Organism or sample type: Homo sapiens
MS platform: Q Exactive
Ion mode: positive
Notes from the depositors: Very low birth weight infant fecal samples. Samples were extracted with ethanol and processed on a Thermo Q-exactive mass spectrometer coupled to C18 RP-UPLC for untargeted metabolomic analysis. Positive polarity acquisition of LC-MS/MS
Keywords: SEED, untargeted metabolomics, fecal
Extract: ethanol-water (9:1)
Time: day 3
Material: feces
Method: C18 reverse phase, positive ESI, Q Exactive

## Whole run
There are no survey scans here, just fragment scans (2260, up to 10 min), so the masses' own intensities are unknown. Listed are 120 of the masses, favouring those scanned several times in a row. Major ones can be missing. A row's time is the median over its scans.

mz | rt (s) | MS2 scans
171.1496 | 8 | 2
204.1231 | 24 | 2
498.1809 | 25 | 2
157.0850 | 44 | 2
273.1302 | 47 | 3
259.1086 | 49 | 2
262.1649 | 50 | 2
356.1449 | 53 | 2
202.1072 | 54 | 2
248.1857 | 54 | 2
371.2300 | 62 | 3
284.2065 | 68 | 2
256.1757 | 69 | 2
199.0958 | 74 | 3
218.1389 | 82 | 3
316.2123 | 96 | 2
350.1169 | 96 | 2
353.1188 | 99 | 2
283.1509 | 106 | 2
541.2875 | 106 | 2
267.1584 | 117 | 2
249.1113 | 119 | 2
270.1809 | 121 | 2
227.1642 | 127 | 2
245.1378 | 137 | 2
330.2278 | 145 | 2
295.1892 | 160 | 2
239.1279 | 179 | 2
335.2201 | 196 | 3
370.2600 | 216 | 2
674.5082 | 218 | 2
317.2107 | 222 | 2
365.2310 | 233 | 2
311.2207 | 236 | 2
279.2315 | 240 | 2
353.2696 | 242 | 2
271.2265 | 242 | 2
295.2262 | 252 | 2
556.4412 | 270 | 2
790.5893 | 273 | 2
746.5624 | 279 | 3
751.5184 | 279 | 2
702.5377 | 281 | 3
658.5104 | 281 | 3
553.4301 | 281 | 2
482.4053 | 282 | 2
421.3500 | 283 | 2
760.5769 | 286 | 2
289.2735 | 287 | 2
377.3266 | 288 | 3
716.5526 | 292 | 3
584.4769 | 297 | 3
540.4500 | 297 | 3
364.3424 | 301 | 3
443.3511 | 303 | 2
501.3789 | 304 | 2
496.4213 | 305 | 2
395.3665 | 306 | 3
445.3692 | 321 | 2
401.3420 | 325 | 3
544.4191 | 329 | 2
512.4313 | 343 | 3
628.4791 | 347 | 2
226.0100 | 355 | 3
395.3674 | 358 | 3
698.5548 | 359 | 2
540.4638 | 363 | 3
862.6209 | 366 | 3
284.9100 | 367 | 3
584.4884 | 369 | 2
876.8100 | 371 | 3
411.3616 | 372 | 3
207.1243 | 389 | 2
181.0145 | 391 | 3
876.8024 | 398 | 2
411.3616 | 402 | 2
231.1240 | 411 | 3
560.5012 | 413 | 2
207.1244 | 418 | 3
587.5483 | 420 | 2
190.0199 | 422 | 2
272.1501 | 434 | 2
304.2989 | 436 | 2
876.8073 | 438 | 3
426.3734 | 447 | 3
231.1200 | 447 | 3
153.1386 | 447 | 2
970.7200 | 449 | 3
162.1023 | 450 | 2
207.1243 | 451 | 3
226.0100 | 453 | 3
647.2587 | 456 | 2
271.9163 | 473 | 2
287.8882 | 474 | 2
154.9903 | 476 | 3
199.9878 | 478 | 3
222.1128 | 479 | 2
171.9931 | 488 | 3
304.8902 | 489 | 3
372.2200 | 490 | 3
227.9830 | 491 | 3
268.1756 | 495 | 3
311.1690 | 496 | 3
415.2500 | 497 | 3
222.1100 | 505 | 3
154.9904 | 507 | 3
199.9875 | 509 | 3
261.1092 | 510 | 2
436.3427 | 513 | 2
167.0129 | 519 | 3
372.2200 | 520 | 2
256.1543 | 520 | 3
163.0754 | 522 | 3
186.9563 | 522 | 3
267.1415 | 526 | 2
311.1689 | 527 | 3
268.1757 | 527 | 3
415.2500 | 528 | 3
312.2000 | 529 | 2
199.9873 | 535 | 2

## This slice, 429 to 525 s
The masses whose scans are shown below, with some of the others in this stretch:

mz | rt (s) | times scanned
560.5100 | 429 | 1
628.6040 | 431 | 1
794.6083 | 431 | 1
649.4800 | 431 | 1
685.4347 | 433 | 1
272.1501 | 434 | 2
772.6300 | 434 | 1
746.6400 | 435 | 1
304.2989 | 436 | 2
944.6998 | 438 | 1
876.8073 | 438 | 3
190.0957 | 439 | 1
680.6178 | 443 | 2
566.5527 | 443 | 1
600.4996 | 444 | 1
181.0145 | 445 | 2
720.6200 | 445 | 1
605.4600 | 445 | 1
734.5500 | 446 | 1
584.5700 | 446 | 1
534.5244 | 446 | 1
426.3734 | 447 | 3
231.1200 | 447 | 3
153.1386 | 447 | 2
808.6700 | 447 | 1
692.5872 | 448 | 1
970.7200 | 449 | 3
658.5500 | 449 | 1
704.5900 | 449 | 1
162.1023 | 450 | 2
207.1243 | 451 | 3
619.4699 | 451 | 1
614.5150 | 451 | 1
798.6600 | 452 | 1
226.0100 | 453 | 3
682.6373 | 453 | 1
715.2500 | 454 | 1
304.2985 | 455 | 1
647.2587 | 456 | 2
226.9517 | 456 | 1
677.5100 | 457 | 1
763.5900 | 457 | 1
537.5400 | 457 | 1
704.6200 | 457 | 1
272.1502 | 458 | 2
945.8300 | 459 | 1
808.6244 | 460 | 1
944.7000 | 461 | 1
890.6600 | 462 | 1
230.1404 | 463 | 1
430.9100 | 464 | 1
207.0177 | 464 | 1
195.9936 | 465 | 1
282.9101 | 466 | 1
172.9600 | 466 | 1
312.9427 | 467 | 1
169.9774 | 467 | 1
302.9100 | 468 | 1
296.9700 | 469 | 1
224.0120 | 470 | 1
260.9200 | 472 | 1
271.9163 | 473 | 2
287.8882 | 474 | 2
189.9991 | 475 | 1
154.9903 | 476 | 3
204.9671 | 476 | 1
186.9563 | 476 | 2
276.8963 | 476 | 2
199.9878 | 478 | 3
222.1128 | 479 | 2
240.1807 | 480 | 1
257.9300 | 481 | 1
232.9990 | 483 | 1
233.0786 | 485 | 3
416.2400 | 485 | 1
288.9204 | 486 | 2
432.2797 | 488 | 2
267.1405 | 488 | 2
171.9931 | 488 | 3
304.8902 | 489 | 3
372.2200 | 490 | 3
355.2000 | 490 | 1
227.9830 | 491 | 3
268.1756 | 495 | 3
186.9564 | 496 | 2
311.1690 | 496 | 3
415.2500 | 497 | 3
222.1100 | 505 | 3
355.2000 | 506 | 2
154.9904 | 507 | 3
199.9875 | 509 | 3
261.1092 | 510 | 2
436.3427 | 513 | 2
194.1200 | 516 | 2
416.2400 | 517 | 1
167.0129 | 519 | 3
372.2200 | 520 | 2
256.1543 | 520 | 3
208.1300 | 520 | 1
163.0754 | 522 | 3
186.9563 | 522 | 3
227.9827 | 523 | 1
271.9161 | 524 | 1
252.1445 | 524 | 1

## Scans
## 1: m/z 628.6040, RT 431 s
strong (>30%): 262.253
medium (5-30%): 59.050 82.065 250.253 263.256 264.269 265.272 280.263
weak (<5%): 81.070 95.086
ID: A weak lead: Cer 42:3;O2, C42H79NO3, [M+H-H2O]+. (p = 0.53).
Fragment ions: m/z 280.263 C18H34NO+; m/z 264.269 C18H34N+; m/z 262.253 C18H32N+; m/z 250.253 C17H32N+; m/z 95.086 C7H11+; m/z 82.065 C5H8N+; m/z 81.070 C6H9+; m/z 59.050 C3H7O+

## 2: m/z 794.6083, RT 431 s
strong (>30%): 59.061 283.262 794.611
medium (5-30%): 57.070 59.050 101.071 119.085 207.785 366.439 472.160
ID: Ion formula probably C44H85NNaO9+. Another ion of the same compound would help confirm this.

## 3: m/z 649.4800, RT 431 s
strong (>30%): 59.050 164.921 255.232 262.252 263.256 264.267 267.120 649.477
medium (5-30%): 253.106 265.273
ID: By mass alone: 59.050 C3H7O+.

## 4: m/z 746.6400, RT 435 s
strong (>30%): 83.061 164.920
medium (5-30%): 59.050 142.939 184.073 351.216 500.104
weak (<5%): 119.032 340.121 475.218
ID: By mass alone: 83.061 C4H7N2+, 59.050 C3H7O+.

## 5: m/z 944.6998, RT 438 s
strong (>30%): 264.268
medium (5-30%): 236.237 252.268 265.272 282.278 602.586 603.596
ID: A weak lead: Hex2Cer 40:2;O2, C52H97NO13, [M+H]+. (p = 0.67).
Fragment ions: m/z 602.586 C40H76NO2+; m/z 282.278 C18H36NO+; m/z 264.268 C18H34N+; m/z 252.268 C17H34N+; m/z 236.237 C16H30N+

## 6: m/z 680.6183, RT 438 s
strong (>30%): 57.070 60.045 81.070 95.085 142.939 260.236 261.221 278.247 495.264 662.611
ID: Likely formula C42H81NO5 ([M+H]+, ion C42H82NO5+). (p = 0.90).
Fragment ions: m/z 662.611 C42H80NO4+ (H2O lost); m/z 278.247 C18H32NO+; m/z 261.221 C18H29O+; m/z 260.236 C18H30N+; m/z 95.085 C7H11+; m/z 81.070 C6H9+; m/z 60.045 C2H6NO+; m/z 57.070 C4H9+

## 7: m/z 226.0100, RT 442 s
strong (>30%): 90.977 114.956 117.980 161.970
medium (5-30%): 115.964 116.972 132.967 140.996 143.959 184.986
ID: Reads as inorganic or metal-containing ion. (p = 0.80)

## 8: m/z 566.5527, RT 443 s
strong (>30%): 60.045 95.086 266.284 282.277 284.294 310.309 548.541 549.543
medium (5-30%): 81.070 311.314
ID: Ion formula probably C36H72NO3+. (p = 0.76).
Fragment ions: m/z 548.541 C36H70NO2+ (H2O lost); m/z 310.309 C20H40NO+; m/z 284.294 C18H38NO+; m/z 266.284 C18H36N+; m/z 95.086 C7H11+; m/z 81.070 C6H9+; m/z 60.045 C2H6NO+

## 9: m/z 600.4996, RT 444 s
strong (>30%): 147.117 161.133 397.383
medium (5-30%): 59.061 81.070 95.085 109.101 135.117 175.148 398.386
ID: Likely formula C38H62O4 ([M+NH4]+, ion C38H66NO4+). A better scan would help confirm this. (p = 0.71).
Fragment ions: m/z 397.383 C29H49+; m/z 175.148 C13H19+; m/z 161.133 C12H17+; m/z 147.117 C11H15+; m/z 135.117 C10H15+; m/z 109.101 C8H13+; m/z 95.085 C7H11+; m/z 81.070 C6H9+

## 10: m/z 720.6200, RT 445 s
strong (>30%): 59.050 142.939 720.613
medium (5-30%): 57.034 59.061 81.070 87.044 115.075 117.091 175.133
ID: By mass alone: 87.044 C4H7O2+, 81.070 C6H9+, 59.061 C2H7N2+, 59.050 C3H7O+, 57.034 C3H5O+.

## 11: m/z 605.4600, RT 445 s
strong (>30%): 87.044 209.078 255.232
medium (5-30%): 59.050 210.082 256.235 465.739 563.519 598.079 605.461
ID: By mass alone: 87.044 C4H7O2+, 59.050 C3H7O+.

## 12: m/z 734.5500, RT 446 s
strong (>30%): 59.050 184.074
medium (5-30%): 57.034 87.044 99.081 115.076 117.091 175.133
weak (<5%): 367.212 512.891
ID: By mass alone: 87.044 C4H7O2+, 59.050 C3H7O+, 57.034 C3H5O+.

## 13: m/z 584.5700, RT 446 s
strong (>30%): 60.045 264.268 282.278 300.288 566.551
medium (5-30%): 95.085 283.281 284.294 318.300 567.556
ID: By mass alone: 95.085 C7H11+, 60.045 C2H6NO+.

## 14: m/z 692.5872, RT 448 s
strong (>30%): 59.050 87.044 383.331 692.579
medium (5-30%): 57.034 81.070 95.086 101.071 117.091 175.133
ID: By mass alone: 101.071 C4H9N2O+, 95.086 C7H11+, 87.044 C4H7O2+, 81.070 C6H9+, 59.050 C3H7O+, 57.034 C3H5O+.

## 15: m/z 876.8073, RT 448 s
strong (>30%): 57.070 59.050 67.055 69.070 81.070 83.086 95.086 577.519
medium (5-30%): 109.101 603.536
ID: Ion formula probably C55H106NO6+.
Fragment ions: m/z 603.536 C39H71O4+; m/z 577.519 C37H69O4+; m/z 109.101 C8H13+; m/z 95.086 C7H11+; m/z 83.086 C6H11+; m/z 81.070 C6H9+; m/z 69.070 C5H9+; m/z 67.055 C5H7+; m/z 59.050 C3H7O+; m/z 57.070 C4H9+

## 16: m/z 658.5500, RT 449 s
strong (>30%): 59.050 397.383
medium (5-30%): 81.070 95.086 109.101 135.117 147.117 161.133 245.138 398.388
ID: By mass alone: 161.133 C12H17+, 147.117 C11H15+, 135.117 C10H15+, 109.101 C8H13+, 95.086 C7H11+, 81.070 C6H9+, 59.050 C3H7O+.

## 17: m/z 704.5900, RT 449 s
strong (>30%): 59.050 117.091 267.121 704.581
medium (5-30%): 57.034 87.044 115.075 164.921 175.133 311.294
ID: By mass alone: 87.044 C4H7O2+, 59.050 C3H7O+, 57.034 C3H5O+.

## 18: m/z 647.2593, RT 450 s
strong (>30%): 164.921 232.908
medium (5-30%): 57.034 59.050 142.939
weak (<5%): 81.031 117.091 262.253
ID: By mass alone: 59.050 C3H7O+, 57.034 C3H5O+.

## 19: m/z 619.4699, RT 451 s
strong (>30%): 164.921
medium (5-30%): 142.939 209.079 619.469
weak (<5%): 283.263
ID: Ion formula probably C39H64NaO4+. Another ion of the same compound would help confirm this. Much of the strong signal is not assigned to this ion.

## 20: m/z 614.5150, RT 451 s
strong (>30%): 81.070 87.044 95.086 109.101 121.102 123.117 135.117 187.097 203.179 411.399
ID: Ion formula probably C39H68NO4+. (p = 0.76).
Fragment ions: m/z 411.399 C30H51+; m/z 203.179 C15H23+; m/z 187.097 C9H15O4+; m/z 135.117 C10H15+; m/z 123.117 C9H15+; m/z 121.102 C9H13+; m/z 109.101 C8H13+; m/z 95.086 C7H11+; m/z 87.044 C4H7O2+; m/z 81.070 C6H9+

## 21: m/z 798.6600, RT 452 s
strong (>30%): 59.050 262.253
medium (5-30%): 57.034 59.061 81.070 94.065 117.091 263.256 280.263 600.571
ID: By mass alone: 94.065 C6H8N+, 81.070 C6H9+, 59.061 C2H7N2+, 59.050 C3H7O+, 57.034 C3H5O+.

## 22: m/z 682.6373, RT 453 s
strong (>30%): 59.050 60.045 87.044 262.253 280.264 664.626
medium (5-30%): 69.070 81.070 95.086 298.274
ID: Likely formula C42H83NO5 ([M+H]+, ion C42H84NO5+). (p = 0.97).
Fragment ions: m/z 664.626 C42H82NO4+ (H2O lost); m/z 298.274 C18H36NO2+; m/z 280.264 C18H34NO+; m/z 262.253 C18H32N+; m/z 95.086 C7H11+; m/z 87.044 C4H7O2+; m/z 81.070 C6H9+; m/z 69.070 C5H9+; m/z 60.045 C2H6NO+; m/z 59.050 C3H7O+

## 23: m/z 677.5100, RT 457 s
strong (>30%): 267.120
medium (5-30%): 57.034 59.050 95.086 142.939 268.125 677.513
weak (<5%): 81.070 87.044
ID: Candidate ion formulas, none certain: C39H69N2O7+, score 0.32. By mass alone: 95.086 C7H11+, 59.050 C3H7O+, 57.034 C3H5O+.

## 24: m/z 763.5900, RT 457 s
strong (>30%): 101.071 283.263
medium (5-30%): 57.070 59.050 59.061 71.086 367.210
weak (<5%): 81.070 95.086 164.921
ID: By mass alone: 101.071 C4H9N2O+, 71.086 C5H11+, 59.061 C2H7N2+, 59.050 C3H7O+, 57.070 C4H9+.

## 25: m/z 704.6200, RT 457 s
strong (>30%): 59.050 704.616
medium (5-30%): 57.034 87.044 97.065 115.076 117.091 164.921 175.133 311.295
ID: Appears at about the same time as scan 22, and together they fit one molecule, C42H83NO5, as [M+H]+ there and [M+Na]+ here. Likely the lipid Cer 42:1;O4 (C42H83NO5, [M+Na]+). Another ion of the same compound would help confirm this. (p = 0.71).
Fragment ions: m/z 704.616 precursor; m/z 311.295 C20H39O2+; m/z 175.133 C9H19O3+; m/z 117.091 C6H13O2+; m/z 115.076 C6H11O2+; m/z 97.065 C6H9O+; m/z 87.044 C4H7O2+; m/z 59.050 C3H7O+; m/z 57.034 C3H5O+

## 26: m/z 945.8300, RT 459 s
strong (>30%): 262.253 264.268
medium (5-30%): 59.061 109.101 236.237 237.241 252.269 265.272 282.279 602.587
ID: By mass alone: 109.101 C8H13+, 59.061 C2H7N2+.

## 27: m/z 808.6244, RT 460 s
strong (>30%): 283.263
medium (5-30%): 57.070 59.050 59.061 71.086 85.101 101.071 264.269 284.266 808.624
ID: A weak lead: HexCer 39:1;O3, C45H87NO9, [M+Na]+. Another ion of the same compound would help confirm this. (p = 0.59).
Fragment ions: m/z 808.624 precursor; m/z 283.263 C18H35O2+; m/z 264.269 C18H34N+; m/z 85.101 C6H13+; m/z 71.086 C5H11+; m/z 59.050 C3H7O+; m/z 57.070 C4H9+

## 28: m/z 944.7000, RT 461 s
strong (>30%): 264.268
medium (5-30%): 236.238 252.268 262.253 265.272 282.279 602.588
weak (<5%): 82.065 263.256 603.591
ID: A weak lead: Hex2Cer 40:2;O2, C52H97NO13, [M+H]+. (p = 0.67).
Fragment ions: m/z 602.588 C40H76NO2+; m/z 282.279 C18H36NO+; m/z 264.268 C18H34N+; m/z 262.253 C18H32N+; m/z 252.268 C17H34N+; m/z 236.238 C16H30N+; m/z 82.065 C5H8N+

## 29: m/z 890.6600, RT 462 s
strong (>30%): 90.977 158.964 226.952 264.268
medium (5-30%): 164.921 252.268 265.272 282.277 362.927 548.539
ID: Likely the lipid Hex2Cer 36:1;O2 (C48H91NO13, [M+H]+). Much of the strong signal is not assigned to this ion.

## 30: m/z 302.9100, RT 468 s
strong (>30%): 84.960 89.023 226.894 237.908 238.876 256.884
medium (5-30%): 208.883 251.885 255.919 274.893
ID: Reads as inorganic or metal-containing ion. (p = 0.80)

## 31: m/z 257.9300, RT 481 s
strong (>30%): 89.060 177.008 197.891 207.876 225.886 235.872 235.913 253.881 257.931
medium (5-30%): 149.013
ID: Reads as inorganic or metal-containing ion. (p = 0.80)

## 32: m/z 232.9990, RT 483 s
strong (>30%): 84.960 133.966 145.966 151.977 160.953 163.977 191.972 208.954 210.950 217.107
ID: Reads as inorganic or metal-containing ion. (p = 0.80)

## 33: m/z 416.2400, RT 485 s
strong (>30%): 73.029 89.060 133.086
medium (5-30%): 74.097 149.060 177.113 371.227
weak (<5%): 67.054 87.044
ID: Candidate ion formulas, none certain: C19H34N3O7+, score 0.32. By mass alone: 89.060 C4H9O2+, 74.097 C4H12N+, 73.029 C3H5O2+.

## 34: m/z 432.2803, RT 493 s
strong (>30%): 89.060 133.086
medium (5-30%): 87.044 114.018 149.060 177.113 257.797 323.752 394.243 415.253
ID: [M+NH4]+ of C18H38O10, probably Nonaethylene glycol, OCCOCCOCCOCCOCCOCCOCCOCCOCCO. (p = 0.86). Likely class: Organooxygen compounds.
Structure candidates for C18H38O10 [M+NH4]+, most likely first: 86% Nonaethylene glycol, OCCOCCOCCOCCOCCOCCOCCOCCOCCO; 14% none of these
Fragment ions: m/z 415.253 C18H39O10+ (NH3 lost); m/z 177.113 C8H17O4+ (*CCOCCOCCOCCO); m/z 149.060 C9H9O2+; m/z 133.086 C6H13O3+ (*CCOCCOCCO); m/z 89.060 C4H9O2+ (*CCOCCO); m/z 87.044 C4H7O2+

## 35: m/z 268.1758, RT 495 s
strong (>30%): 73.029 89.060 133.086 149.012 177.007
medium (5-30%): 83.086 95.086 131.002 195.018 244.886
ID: Composition C11H26NO6+; not identified further. (p = 0.96).
Structure candidates for C11H22O6 [M+NH4]+, most likely first: 25% 3-[2-[2-[2-(2-hydroxyethoxy)ethoxy]ethoxy]ethoxy]propanal, O=CCCOCCOCCOCCOCCO; 6% CCOCCOCCOCCOCCOC=O (in silico); 3% 2-[2-[2-[2-(oxiran-2-ylmethoxy)ethoxy]ethoxy]ethoxy]ethanol, OCCOCCOCCOCCOCC1CO1; 66% none of these
Fragment ions: m/z 133.086 C6H13O3+ (C5H13NO3 lost); m/z 95.086 C7H11+; m/z 89.060 C4H9O2+ (C7H17NO4 lost); m/z 83.086 C6H11+; m/z 73.029 C3H5O2+

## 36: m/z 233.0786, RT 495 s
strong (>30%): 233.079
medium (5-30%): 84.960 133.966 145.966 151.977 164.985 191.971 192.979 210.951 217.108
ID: Composition C11H14NaO4+; not identified further. Another ion of the same compound would help confirm this. Much of the strong signal is not assigned to this ion.

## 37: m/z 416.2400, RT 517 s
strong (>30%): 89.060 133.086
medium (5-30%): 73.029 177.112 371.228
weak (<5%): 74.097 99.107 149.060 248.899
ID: Candidate ion formulas, none certain: C19H34N3O7+, score 0.09. By mass alone: 89.060 C4H9O2+, 73.029 C3H5O2+.

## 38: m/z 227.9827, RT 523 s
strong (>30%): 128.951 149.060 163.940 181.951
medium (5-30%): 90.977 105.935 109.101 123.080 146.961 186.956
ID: Reads as inorganic or metal-containing ion. (p = 0.80)

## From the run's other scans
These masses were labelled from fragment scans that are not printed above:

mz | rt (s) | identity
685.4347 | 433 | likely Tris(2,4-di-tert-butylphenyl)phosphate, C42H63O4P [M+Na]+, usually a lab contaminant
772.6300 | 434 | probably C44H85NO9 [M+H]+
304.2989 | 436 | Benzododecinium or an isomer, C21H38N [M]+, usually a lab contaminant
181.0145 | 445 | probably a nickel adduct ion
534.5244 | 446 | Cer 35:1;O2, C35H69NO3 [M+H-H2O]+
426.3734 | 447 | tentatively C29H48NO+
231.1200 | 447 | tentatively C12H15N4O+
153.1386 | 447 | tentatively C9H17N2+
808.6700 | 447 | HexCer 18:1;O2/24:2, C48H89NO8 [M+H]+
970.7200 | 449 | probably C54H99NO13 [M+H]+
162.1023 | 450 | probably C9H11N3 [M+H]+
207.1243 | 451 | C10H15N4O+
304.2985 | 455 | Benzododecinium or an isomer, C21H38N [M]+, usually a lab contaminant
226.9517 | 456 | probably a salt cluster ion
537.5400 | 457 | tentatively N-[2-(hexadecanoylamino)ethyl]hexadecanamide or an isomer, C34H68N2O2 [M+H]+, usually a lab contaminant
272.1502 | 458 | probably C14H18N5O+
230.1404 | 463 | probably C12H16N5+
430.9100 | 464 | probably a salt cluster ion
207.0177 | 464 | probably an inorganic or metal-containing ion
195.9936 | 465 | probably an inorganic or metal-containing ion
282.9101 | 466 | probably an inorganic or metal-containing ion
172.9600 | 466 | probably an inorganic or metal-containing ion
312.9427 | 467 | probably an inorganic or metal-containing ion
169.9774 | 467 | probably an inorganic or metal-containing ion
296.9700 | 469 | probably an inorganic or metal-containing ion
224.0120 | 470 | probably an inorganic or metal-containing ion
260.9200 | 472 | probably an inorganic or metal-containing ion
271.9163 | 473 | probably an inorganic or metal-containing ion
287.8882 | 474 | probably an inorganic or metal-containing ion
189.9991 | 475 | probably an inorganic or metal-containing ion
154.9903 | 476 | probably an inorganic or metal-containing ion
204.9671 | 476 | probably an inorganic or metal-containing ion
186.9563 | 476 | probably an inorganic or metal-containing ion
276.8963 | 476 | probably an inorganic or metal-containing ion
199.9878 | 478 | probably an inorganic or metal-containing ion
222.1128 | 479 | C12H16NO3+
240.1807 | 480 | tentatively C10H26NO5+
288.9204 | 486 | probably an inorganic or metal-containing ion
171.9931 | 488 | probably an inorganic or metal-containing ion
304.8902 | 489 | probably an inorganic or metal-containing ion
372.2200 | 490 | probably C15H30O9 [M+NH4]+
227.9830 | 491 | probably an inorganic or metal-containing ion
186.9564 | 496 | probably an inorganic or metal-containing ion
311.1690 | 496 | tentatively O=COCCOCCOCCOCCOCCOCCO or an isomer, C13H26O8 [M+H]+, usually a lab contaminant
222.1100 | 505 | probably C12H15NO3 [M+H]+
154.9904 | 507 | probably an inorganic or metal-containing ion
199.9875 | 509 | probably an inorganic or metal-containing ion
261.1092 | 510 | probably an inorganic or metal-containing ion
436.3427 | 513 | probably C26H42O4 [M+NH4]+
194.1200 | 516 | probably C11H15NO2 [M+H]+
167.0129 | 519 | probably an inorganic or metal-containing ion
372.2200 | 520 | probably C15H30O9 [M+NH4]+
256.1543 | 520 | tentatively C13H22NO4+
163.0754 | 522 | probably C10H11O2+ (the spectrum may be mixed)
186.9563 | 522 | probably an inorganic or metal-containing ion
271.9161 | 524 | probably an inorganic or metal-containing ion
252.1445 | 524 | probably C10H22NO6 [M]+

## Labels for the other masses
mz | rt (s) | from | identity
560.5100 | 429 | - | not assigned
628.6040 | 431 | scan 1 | tentatively Cer 42:3;O2, C42H79NO3 [M+H-H2O]+
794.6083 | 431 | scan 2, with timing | probably [M+Na]+ of the molecule that gives 772.6300 (C44H85NO9)
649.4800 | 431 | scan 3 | not assigned
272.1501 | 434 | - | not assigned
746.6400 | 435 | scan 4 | not assigned
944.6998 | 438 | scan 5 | tentatively Hex2Cer 40:2;O2, C52H97NO13 [M+H]+
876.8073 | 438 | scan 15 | tentatively C55H106NO6+
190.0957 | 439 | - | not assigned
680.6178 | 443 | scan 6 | probably C42H81NO5 [M+H]+
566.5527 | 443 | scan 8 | tentatively C36H72NO3+
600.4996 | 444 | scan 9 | probably C38H62O4 [M+NH4]+
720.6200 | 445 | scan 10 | not assigned
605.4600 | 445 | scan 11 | not assigned
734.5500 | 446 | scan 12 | not assigned
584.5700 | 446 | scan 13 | not assigned
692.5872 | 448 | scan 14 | not assigned
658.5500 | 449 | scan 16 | not assigned
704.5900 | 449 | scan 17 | not assigned
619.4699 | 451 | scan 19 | tentatively C39H64NaO4+ (the spectrum may be mixed)
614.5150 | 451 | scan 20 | tentatively C39H68NO4+
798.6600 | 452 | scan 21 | not assigned
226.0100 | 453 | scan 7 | probably an inorganic or metal-containing ion
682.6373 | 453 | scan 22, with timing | probably [M+H]+ of the molecule that gives 704.6200 (likely Cer 42:1;O4)
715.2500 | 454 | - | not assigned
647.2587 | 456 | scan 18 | not assigned
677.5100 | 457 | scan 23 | not assigned
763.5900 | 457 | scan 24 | not assigned
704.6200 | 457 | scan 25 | likely Cer 42:1;O4, C42H83NO5 [M+Na]+
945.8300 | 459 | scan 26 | not assigned
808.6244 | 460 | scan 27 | tentatively HexCer 39:1;O3, C45H87NO9 [M+Na]+
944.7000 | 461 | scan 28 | tentatively Hex2Cer 40:2;O2, C52H97NO13 [M+H]+
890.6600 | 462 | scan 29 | likely Hex2Cer 36:1;O2, C48H91NO13 [M+H]+ (the spectrum may be mixed)
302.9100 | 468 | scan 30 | probably an inorganic or metal-containing ion
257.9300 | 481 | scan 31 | probably an inorganic or metal-containing ion
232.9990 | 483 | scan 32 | probably an inorganic or metal-containing ion
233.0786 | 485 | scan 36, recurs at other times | probably C11H14NaO4+ (the spectrum may be mixed) (perhaps background, or a peak's tail)
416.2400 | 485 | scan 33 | not assigned
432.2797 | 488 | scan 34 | likely Nonaethylene glycol, C18H38O10 [M+NH4]+, usually a lab contaminant
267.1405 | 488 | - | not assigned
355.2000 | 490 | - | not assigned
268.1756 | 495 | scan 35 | C11H26NO6+
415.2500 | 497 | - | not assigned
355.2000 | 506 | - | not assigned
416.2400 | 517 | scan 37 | not assigned
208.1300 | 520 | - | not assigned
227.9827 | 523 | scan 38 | probably an inorganic or metal-containing ion

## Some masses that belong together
- At 434 s, 2 masses probably come from one molecule, C44H85NO9: 772.6300 [M+H]+ and 794.6083 [M+Na]+.
- At 457 s, 2 masses probably come from one molecule, likely Cer 42:1;O4 (C42H83NO5): 704.6200 [M+Na]+ and 682.6373 [M+H]+.